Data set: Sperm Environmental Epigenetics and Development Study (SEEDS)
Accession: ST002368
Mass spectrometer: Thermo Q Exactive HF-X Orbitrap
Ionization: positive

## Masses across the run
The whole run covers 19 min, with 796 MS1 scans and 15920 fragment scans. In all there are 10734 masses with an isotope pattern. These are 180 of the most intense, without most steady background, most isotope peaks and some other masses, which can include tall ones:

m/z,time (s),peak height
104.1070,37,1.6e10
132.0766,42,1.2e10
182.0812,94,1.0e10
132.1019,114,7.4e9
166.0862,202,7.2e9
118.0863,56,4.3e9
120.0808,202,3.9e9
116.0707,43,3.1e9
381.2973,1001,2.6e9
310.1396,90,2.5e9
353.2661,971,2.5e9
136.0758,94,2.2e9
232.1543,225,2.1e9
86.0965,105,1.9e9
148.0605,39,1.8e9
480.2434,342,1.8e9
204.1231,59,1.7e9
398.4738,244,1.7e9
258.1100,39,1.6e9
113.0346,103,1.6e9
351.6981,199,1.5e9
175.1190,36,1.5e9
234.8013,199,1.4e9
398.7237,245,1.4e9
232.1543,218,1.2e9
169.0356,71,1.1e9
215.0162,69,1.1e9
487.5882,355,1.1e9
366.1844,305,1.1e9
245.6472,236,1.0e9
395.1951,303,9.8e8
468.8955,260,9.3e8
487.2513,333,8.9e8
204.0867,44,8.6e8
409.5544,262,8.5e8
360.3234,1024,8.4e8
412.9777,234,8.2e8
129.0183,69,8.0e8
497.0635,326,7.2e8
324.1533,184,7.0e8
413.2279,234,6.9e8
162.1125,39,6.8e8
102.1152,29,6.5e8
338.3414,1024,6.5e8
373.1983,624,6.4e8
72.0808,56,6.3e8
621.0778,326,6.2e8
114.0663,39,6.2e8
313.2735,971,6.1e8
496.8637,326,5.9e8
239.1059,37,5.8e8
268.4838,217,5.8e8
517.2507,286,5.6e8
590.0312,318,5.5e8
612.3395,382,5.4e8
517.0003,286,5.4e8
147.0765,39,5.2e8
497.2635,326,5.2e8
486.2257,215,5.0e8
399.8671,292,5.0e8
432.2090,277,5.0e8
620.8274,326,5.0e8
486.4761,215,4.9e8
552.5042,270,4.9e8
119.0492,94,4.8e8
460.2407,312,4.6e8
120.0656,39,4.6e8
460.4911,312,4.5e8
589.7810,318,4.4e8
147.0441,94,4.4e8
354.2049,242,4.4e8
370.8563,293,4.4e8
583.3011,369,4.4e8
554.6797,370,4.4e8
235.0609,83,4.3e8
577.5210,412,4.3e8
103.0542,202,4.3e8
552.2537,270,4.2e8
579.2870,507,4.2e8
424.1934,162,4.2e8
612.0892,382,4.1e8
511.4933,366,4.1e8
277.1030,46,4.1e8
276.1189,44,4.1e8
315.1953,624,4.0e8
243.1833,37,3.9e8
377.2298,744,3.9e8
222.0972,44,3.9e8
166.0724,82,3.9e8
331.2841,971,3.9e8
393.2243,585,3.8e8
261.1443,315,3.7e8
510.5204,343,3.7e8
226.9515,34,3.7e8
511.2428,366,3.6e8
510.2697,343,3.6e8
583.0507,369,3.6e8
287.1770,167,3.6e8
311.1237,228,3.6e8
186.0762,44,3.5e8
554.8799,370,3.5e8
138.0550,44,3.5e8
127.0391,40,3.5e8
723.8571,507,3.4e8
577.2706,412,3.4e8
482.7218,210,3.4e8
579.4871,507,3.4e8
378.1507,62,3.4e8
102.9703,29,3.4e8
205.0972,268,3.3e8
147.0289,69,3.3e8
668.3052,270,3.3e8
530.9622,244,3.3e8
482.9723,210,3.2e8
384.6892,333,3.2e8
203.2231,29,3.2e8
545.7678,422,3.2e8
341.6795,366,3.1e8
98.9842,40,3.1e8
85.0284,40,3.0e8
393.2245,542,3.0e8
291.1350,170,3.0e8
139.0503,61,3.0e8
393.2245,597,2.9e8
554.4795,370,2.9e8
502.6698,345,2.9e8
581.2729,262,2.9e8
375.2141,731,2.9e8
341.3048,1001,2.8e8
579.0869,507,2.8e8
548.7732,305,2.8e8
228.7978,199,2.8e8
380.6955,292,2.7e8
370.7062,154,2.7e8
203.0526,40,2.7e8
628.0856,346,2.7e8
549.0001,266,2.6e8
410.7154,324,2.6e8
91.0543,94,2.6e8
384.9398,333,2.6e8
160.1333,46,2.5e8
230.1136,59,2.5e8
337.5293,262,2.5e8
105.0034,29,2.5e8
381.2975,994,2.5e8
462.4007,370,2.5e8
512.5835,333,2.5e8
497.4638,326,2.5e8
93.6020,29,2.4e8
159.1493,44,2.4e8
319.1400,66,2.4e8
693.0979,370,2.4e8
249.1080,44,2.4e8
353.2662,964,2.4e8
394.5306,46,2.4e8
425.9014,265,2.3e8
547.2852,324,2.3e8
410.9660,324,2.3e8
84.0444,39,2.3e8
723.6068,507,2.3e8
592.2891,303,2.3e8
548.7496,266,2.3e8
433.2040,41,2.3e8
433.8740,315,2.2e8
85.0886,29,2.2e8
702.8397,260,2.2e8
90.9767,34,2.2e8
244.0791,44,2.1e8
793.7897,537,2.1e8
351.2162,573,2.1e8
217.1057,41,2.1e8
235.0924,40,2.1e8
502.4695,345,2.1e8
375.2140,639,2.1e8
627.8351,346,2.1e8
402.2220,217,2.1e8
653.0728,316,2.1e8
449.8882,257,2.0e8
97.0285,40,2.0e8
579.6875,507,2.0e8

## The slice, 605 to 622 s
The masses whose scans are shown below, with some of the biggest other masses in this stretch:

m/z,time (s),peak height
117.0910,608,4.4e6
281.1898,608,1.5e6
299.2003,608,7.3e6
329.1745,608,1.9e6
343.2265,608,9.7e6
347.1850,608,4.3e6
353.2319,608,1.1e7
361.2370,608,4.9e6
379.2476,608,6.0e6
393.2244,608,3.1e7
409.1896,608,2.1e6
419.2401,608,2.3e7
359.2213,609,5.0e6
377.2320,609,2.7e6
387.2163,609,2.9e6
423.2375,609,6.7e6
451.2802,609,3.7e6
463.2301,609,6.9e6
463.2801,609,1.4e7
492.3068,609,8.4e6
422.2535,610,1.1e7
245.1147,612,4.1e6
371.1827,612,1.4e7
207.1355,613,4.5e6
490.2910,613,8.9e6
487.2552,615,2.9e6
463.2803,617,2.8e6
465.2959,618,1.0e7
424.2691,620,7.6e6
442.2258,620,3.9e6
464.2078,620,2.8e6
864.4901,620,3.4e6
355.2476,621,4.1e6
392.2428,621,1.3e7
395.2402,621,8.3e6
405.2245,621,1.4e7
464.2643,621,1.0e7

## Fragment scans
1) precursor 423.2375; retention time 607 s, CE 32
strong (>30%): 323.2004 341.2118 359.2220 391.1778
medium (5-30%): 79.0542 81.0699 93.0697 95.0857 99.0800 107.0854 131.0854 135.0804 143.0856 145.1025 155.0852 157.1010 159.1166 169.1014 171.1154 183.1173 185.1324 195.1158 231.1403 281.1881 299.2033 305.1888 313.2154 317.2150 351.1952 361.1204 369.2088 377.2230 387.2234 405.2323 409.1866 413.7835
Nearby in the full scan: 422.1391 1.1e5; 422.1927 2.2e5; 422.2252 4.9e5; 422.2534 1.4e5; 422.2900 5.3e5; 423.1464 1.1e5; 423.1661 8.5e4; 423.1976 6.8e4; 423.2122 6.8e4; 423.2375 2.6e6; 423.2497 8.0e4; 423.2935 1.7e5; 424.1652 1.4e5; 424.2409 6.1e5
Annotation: C23H35O7+; most likely C23H34O7 as [M+H]+. No structure assigned. (p = 0.77).
Fragment ions: 359.2220 C22H31O4+ (loss of CH2O2 + H2O); 351.1952 C23H27O3+; 341.2118 C22H29O3+; 323.2004 C22H27O2+; 313.2154 C21H29O2+; 185.1324 C14H17+; 183.1173 C14H15+; 169.1014 C13H13+; 159.1166 C12H15+; 157.1010 C12H13+; 155.0852 C12H11+; 143.0856 C11H11+; 135.0804 C9H11O+; 131.0854 C10H11+; 107.0854 C8H11+; 99.0800 C6H11O+; 95.0857 C7H11+; 93.0697 C7H9+; 81.0699 C6H9+; 79.0542 C6H7+

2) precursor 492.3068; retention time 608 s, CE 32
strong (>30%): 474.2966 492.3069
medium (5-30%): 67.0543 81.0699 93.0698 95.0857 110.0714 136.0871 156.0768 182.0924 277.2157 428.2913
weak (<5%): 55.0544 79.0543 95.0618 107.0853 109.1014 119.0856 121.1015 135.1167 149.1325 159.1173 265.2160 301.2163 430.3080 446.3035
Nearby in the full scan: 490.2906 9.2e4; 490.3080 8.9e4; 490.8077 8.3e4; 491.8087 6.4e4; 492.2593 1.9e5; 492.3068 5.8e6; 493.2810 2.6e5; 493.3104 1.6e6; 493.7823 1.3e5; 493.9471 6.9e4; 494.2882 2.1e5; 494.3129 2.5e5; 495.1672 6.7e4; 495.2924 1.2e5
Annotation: Composition C26H42N3O6+; not identified further. (p = 0.95).
Fragment ions: 492.3069 C26H42N3O6+ (precursor); 474.2966 C26H40N3O5+ (loss of H2O); 428.2913 C25H38N3O3+ (loss of CH2O2 + H2O); 277.2157 C18H29O2+; 182.0924 C8H12N3O2+; 156.0768 C6H10N3O2+; 149.1325 C11H17+; 136.0871 C7H10N3+; 110.0714 C5H8N3+; 95.0857 C7H11+; 93.0698 C7H9+; 81.0699 C6H9+; 67.0543 C5H7+

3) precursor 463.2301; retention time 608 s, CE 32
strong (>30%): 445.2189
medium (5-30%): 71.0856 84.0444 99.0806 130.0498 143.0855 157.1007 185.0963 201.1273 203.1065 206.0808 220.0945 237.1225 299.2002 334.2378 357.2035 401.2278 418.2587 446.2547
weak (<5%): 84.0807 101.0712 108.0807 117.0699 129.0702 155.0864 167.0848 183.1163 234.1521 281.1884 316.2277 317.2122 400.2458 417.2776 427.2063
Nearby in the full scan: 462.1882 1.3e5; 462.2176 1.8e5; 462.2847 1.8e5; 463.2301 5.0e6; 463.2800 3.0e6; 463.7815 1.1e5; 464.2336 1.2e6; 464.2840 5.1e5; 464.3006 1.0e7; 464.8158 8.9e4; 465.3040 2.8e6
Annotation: C23H36NaO8+; most likely C23H36O8 as [M+Na]+. No structure assigned. (p = 0.77).
Fragment ions: 445.2189 C23H34NaO7+ (loss of H2O); 357.2035 C20H30NaO4+; 299.2002 C20H27O2+; 203.1065 C13H15O2+; 201.1273 C14H17O+; 185.0963 C13H13O+; 183.1163 C14H15+; 157.1007 C12H13+; 143.0855 C11H11+; 99.0806 C6H11O+; 71.0856 C5H11+

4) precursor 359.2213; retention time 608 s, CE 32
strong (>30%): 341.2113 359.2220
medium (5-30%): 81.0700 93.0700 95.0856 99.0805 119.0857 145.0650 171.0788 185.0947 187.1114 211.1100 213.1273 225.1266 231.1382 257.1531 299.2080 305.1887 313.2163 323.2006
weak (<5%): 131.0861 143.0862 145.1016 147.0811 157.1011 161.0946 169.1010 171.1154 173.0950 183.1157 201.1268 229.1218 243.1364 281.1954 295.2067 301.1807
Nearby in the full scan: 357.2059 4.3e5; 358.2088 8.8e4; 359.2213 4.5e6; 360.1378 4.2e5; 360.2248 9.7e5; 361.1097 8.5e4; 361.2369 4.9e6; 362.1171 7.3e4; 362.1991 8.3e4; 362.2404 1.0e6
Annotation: Composition C22H31O4+; not identified further. (p = 1.00).
Fragment ions: 359.2220 C22H31O4+ (precursor); 341.2113 C22H29O3+ (loss of H2O); 323.2006 C22H27O2+ (loss of 2 H2O); 313.2163 C21H29O2+ (loss of CH2O2); 301.1807 C19H25O3+ (loss of C3H6O); 257.1531 C17H21O2+; 231.1382 C15H19O2+; 229.1218 C15H17O2+; 225.1266 C16H17O+; 213.1273 C15H17O+; 201.1268 C14H17O+; 187.1114 C13H15O+; 169.1010 C13H13+; 157.1011 C12H13+; 147.0811 C10H11O+; 145.1016 C11H13+; 145.0650 C10H9O+; 143.0862 C11H11+; 119.0857 C9H11+; 99.0805 C6H11O+; 95.0856 C7H11+; 93.0700 C7H9+; 81.0700 C6H9+

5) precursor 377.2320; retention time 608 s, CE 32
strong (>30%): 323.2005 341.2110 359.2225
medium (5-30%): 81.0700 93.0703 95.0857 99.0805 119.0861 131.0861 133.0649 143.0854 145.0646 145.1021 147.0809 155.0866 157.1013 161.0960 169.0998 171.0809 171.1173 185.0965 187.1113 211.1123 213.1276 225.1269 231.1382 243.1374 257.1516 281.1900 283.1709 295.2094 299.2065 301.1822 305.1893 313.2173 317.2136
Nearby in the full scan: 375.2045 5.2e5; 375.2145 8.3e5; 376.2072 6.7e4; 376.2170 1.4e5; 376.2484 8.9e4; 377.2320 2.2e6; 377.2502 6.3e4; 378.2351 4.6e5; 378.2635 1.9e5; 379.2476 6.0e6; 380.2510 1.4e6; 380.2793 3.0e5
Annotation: Composition C22H33O5+; not identified further. (p = 1.00).
Fragment ions: 359.2225 C22H31O4+ (loss of H2O); 341.2110 C22H29O3+ (loss of 2 H2O); 323.2005 C22H27O2+ (loss of 3 H2O); 313.2173 C21H29O2+ (loss of CH2O2 + H2O); 305.1893 C22H25O+; 281.1900 C20H25O+; 243.1374 C16H19O2+; 231.1382 C15H19O2+; 213.1276 C15H17O+; 187.1113 C13H15O+; 185.0965 C13H13O+; 171.1173 C13H15+; 171.0809 C12H11O+; 161.0960 C11H13O+; 157.1013 C12H13+; 155.0866 C12H11+; 147.0809 C10H11O+; 145.1021 C11H13+; 145.0646 C10H9O+; 143.0854 C11H11+; 133.0649 C9H9O+; 131.0861 C10H11+; 119.0861 C9H11+; 99.0805 C6H11O+; 95.0857 C7H11+; 93.0703 C7H9+; 81.0700 C6H9+

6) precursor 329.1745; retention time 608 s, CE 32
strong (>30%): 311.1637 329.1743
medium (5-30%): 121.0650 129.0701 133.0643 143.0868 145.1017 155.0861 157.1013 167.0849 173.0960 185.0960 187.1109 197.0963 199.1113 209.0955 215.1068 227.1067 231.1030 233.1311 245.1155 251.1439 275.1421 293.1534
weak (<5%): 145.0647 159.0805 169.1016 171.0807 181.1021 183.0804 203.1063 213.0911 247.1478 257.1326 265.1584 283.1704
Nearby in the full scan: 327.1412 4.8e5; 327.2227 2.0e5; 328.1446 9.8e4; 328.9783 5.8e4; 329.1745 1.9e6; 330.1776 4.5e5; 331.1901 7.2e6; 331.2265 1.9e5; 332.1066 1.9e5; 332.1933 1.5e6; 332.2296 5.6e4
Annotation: Composition C20H25O4+; not identified further. (p = 1.00).
Fragment ions: 329.1743 C20H25O4+ (precursor); 311.1637 C20H23O3+ (loss of H2O); 293.1534 C20H21O2+ (loss of 2 H2O); 283.1704 C19H23O2+ (loss of CH2O2); 265.1584 C19H21O+ (loss of CH2O2 + H2O); 257.1326 C20H17+; 251.1439 C18H19O+ (loss of C2H6O3); 247.1478 C19H19+; 227.1067 C15H15O2+; 215.1068 C14H15O2+; 213.0911 C14H13O2+; 209.0955 C15H13O+; 203.1063 C13H15O2+; 199.1113 C14H15O+; 197.0963 C14H13O+; 185.0960 C13H13O+; 183.0804 C13H11O+; 181.1021 C14H13+; 173.0960 C12H13O+; 171.0807 C12H11O+; 169.1016 C13H13+; 167.0849 C13H11+; 159.0805 C11H11O+; 157.1013 C12H13+; 155.0861 C12H11+; 145.1017 C11H13+; 145.0647 C10H9O+; 133.0643 C9H9O+; 129.0701 C10H9+; 121.0650 C8H9O+

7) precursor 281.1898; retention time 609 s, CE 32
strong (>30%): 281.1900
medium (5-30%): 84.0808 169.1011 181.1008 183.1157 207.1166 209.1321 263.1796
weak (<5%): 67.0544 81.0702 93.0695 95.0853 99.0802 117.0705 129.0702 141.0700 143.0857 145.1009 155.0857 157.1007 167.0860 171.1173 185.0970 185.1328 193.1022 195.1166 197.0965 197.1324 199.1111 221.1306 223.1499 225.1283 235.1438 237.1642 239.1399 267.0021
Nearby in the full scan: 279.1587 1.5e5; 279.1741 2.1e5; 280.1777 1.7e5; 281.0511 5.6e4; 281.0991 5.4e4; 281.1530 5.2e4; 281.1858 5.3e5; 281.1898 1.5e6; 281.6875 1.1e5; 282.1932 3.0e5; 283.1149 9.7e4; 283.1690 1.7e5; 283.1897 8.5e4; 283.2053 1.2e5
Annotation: Mass differences fit H2O to 263.1796. Low-mass fragments fit 171.1173 C13H15+, 169.1011 C13H13+, 155.0857 C12H11+, 145.1009 C11H13+, 143.0857 C11H11+, 141.0700 C11H9+, 129.0702 C10H9+, 117.0705 C9H9+, 99.0802 C6H11O+, 95.0853 C7H11+, 93.0695 C7H9+, 81.0702 C6H9+, 67.0544 C5H7+.

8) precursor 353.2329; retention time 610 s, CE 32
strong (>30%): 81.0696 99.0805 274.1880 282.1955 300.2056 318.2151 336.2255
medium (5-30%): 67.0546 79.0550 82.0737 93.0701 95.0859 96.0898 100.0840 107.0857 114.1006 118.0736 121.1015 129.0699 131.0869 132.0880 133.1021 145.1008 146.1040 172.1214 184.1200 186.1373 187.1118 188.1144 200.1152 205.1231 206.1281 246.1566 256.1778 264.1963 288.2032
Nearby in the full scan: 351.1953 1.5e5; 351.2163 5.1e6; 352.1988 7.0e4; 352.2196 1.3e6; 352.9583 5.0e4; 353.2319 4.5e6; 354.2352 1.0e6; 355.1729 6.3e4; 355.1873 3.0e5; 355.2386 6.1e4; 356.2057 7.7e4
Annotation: Composition C20H33O5+; not identified further. A better scan would help confirm this. Some main peaks are unassigned, so the spectrum may be mixed.

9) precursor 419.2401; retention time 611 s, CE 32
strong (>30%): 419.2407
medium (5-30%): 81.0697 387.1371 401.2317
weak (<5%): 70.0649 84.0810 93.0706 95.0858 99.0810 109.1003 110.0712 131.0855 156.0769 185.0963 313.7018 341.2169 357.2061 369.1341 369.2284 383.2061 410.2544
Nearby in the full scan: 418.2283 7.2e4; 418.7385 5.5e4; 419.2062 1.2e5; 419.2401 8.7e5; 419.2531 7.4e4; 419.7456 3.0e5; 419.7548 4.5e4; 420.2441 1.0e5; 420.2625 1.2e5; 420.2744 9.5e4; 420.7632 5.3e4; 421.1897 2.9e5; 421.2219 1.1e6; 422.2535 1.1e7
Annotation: Low-mass fragments fit 156.0769 C6H10N3O2+, 131.0855 C10H11+, 110.0712 C5H8N3+, 99.0810 C6H11O+, 95.0858 C7H11+, 84.0810 C5H10N+, 81.0697 C6H9+, 70.0649 C4H8N+.

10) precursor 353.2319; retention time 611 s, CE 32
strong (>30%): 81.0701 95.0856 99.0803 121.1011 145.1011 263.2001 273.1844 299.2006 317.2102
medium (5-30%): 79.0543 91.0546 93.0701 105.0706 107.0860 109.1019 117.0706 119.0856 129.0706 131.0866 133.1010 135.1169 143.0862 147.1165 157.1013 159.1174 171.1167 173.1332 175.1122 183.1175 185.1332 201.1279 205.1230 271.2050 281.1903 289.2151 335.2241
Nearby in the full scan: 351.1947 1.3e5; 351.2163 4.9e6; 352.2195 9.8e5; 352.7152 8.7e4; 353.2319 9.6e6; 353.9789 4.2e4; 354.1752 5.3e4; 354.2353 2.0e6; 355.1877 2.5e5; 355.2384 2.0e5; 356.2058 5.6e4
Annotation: Composition C20H33O5+; not identified further. (p = 1.00).
Fragment ions: 299.2006 C20H27O2+ (loss of 3 H2O); 281.1903 C20H25O+; 273.1844 C18H25O2+; 271.2050 C19H27O+; 263.2001 C17H27O2+ (loss of C3H6O3); 205.1230 C13H17O2+; 185.1332 C14H17+; 183.1175 C14H15+; 175.1122 C12H15O+; 173.1332 C13H17+; 171.1167 C13H15+; 159.1174 C12H15+; 157.1013 C12H13+; 147.1165 C11H15+; 145.1011 C11H13+; 143.0862 C11H11+; 135.1169 C10H15+; 133.1010 C10H13+; 131.0866 C10H11+; 129.0706 C10H9+; 121.1011 C9H13+; 119.0856 C9H11+; 117.0706 C9H9+; 109.1019 C8H13+; 107.0860 C8H11+; 105.0706 C8H9+; 99.0803 C6H11O+; 95.0856 C7H11+; 93.0701 C7H9+; 91.0546 C7H7+; 81.0701 C6H9+; 79.0543 C6H7+

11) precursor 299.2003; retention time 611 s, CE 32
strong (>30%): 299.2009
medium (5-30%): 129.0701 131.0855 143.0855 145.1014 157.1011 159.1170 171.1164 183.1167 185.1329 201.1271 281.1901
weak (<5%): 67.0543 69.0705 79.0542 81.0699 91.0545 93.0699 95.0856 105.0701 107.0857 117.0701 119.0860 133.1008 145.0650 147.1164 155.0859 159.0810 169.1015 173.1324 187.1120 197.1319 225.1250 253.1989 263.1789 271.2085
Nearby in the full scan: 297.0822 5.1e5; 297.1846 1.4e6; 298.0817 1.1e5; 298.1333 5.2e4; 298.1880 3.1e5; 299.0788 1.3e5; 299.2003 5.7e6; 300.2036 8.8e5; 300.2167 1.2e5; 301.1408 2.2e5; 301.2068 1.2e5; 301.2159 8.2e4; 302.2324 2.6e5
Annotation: Composition C20H27O2+; not identified further. (p = 1.00).
Fragment ions: 299.2009 C20H27O2+ (precursor); 281.1901 C20H25O+ (loss of H2O); 263.1789 C20H23+ (loss of 2 H2O); 201.1271 C14H17O+ (loss of C6H10O); 197.1319 C15H17+; 187.1120 C13H15O+; 185.1329 C14H17+; 183.1167 C14H15+; 173.1324 C13H17+; 171.1164 C13H15+; 169.1015 C13H13+; 159.1170 C12H15+; 159.0810 C11H11O+; 157.1011 C12H13+; 155.0859 C12H11+; 147.1164 C11H15+; 145.1014 C11H13+; 145.0650 C10H9O+; 143.0855 C11H11+; 133.1008 C10H13+; 131.0855 C10H11+; 129.0701 C10H9+; 119.0860 C9H11+; 117.0701 C9H9+; 107.0857 C8H11+; 105.0701 C8H9+; 95.0856 C7H11+; 93.0699 C7H9+; 91.0545 C7H7+; 81.0699 C6H9+; 79.0542 C6H7+; 69.0705 C5H9+; 67.0543 C5H7+

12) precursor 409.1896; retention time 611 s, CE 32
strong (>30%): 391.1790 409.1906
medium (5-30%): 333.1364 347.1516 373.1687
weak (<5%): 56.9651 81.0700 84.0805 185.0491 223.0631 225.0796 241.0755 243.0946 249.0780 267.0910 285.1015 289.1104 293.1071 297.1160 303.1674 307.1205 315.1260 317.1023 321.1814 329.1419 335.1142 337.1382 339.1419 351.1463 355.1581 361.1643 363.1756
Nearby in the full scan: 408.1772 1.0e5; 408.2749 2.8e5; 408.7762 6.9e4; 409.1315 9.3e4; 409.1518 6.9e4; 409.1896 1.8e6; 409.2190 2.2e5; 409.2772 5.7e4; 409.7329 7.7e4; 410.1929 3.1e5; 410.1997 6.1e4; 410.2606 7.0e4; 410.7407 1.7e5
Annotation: Reads as metal adduct ion. (p = 0.54)

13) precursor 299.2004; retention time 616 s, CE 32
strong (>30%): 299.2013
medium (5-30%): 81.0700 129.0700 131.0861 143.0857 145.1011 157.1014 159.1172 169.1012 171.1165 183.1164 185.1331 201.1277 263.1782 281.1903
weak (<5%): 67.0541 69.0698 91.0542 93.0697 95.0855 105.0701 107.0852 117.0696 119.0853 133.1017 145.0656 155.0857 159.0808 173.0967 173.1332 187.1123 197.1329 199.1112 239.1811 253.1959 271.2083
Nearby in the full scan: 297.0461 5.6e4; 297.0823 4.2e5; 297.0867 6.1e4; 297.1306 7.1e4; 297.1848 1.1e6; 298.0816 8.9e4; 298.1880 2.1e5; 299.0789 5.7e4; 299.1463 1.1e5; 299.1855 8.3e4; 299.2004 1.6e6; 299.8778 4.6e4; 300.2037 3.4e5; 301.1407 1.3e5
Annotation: Composition C20H27O2+; not identified further. (p = 1.00).
Fragment ions: 299.2013 C20H27O2+ (precursor); 281.1903 C20H25O+ (loss of H2O); 253.1959 C19H25+ (loss of CH2O2); 201.1277 C14H17O+ (loss of C6H10O); 199.1112 C14H15O+; 197.1329 C15H17+; 187.1123 C13H15O+; 185.1331 C14H17+; 183.1164 C14H15+; 173.1332 C13H17+; 173.0967 C12H13O+; 171.1165 C13H15+; 169.1012 C13H13+; 159.1172 C12H15+; 159.0808 C11H11O+; 157.1014 C12H13+; 155.0857 C12H11+; 145.1011 C11H13+; 145.0656 C10H9O+; 143.0857 C11H11+; 133.1017 C10H13+; 131.0861 C10H11+; 129.0700 C10H9+; 119.0853 C9H11+; 117.0696 C9H9+; 107.0852 C8H11+; 105.0701 C8H9+; 95.0855 C7H11+; 93.0697 C7H9+; 91.0542 C7H7+; 81.0700 C6H9+; 69.0698 C5H9+; 67.0541 C5H7+

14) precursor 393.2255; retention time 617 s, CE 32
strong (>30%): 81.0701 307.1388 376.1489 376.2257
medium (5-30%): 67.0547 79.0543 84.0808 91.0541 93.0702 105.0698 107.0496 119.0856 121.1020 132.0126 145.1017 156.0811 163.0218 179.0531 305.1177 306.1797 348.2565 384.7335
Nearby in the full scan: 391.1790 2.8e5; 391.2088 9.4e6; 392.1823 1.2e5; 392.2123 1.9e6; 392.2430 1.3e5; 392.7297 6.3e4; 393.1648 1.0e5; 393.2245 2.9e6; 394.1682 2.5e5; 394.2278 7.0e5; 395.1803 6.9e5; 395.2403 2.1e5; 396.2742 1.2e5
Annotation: Low-mass fragments fit 156.0811 C11H10N+, 145.1017 C11H13+, 119.0856 C9H11+, 107.0496 C7H7O+, 105.0698 C8H9+, 93.0702 C7H9+, 91.0541 C7H7+, 84.0808 C5H10N+, 81.0701 C6H9+, 79.0543 C6H7+, 67.0547 C5H7+. Often a marker: 91.0541 (benzyl or tropylium), 84.0808 (lysine or pipecolate immonium); isomers are possible.

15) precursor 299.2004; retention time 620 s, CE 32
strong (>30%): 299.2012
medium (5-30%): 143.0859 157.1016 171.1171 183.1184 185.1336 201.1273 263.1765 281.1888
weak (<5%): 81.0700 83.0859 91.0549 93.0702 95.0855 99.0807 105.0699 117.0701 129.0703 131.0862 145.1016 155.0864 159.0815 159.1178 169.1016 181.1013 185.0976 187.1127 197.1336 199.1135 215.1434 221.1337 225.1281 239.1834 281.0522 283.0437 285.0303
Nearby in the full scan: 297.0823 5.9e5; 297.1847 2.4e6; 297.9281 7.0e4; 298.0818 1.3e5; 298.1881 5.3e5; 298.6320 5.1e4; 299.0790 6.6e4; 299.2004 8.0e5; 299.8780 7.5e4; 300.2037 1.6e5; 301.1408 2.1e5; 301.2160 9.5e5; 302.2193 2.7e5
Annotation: Composition C20H27O2+; not identified further. (p = 1.00).
Fragment ions: 299.2012 C20H27O2+ (precursor); 225.1281 C16H17O+ (loss of C4H10O); 221.1337 C17H17+; 215.1434 C15H19O+ (loss of C5H8O); 201.1273 C14H17O+ (loss of C6H10O); 197.1336 C15H17+; 187.1127 C13H15O+; 185.1336 C14H17+; 181.1013 C14H13+; 171.1171 C13H15+; 169.1016 C13H13+; 159.1178 C12H15+; 159.0815 C11H11O+; 157.1016 C12H13+; 155.0864 C12H11+; 145.1016 C11H13+; 143.0859 C11H11+; 131.0862 C10H11+; 129.0703 C10H9+; 117.0701 C9H9+; 105.0699 C8H9+; 99.0807 C6H11O+; 95.0855 C7H11+; 93.0702 C7H9+; 91.0549 C7H7+; 83.0859 C6H11+; 81.0700 C6H9+

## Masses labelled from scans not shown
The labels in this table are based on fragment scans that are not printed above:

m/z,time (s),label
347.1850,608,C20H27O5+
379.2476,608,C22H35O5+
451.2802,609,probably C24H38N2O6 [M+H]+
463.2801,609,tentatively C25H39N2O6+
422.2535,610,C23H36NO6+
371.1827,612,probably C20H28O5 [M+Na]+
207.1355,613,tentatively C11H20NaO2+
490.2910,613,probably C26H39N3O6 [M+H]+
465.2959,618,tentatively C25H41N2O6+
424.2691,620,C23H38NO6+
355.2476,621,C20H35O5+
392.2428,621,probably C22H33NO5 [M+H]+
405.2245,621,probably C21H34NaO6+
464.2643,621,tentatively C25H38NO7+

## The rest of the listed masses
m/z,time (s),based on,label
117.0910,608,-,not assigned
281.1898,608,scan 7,not assigned
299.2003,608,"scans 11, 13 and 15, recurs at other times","C20H27O2+ (perhaps background, or a peak's tail)"
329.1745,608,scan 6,C20H25O4+
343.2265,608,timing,probably [M+H-2H2O]+ of the molecule that gives 379.2476 (C22H34O5)
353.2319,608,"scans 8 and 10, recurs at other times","probably C20H33O5+ (the spectrum may be mixed) (perhaps background, or a peak's tail)"
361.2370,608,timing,probably [M+H-H2O]+ of the molecule that gives 379.2476 (C22H34O5)
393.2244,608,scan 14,not assigned
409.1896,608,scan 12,probably a metal adduct ion
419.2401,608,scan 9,not assigned
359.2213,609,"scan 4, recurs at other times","C22H31O4+ (perhaps background, or a peak's tail)"
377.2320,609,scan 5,C22H33O5+
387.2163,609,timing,probably [M+H-2H2O]+ of the molecule that gives 423.2375 (C23H34O7)
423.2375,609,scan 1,probably C23H34O7 [M+H]+
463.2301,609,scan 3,probably C23H36O8 [M+Na]+
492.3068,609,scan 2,C26H42N3O6+
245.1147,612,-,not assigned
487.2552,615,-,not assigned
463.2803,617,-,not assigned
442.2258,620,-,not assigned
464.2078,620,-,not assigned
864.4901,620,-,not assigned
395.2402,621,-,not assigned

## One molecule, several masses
- At 608 s, 3 masses probably come from one molecule, C22H34O5: 379.2476 [M+H]+, 361.2370 [M+H-H2O]+ and 343.2265 [M+H-2H2O]+.
- At 609 s, 2 masses probably come from one molecule, C23H34O7: 423.2375 [M+H]+ and 387.2163 [M+H-2H2O]+.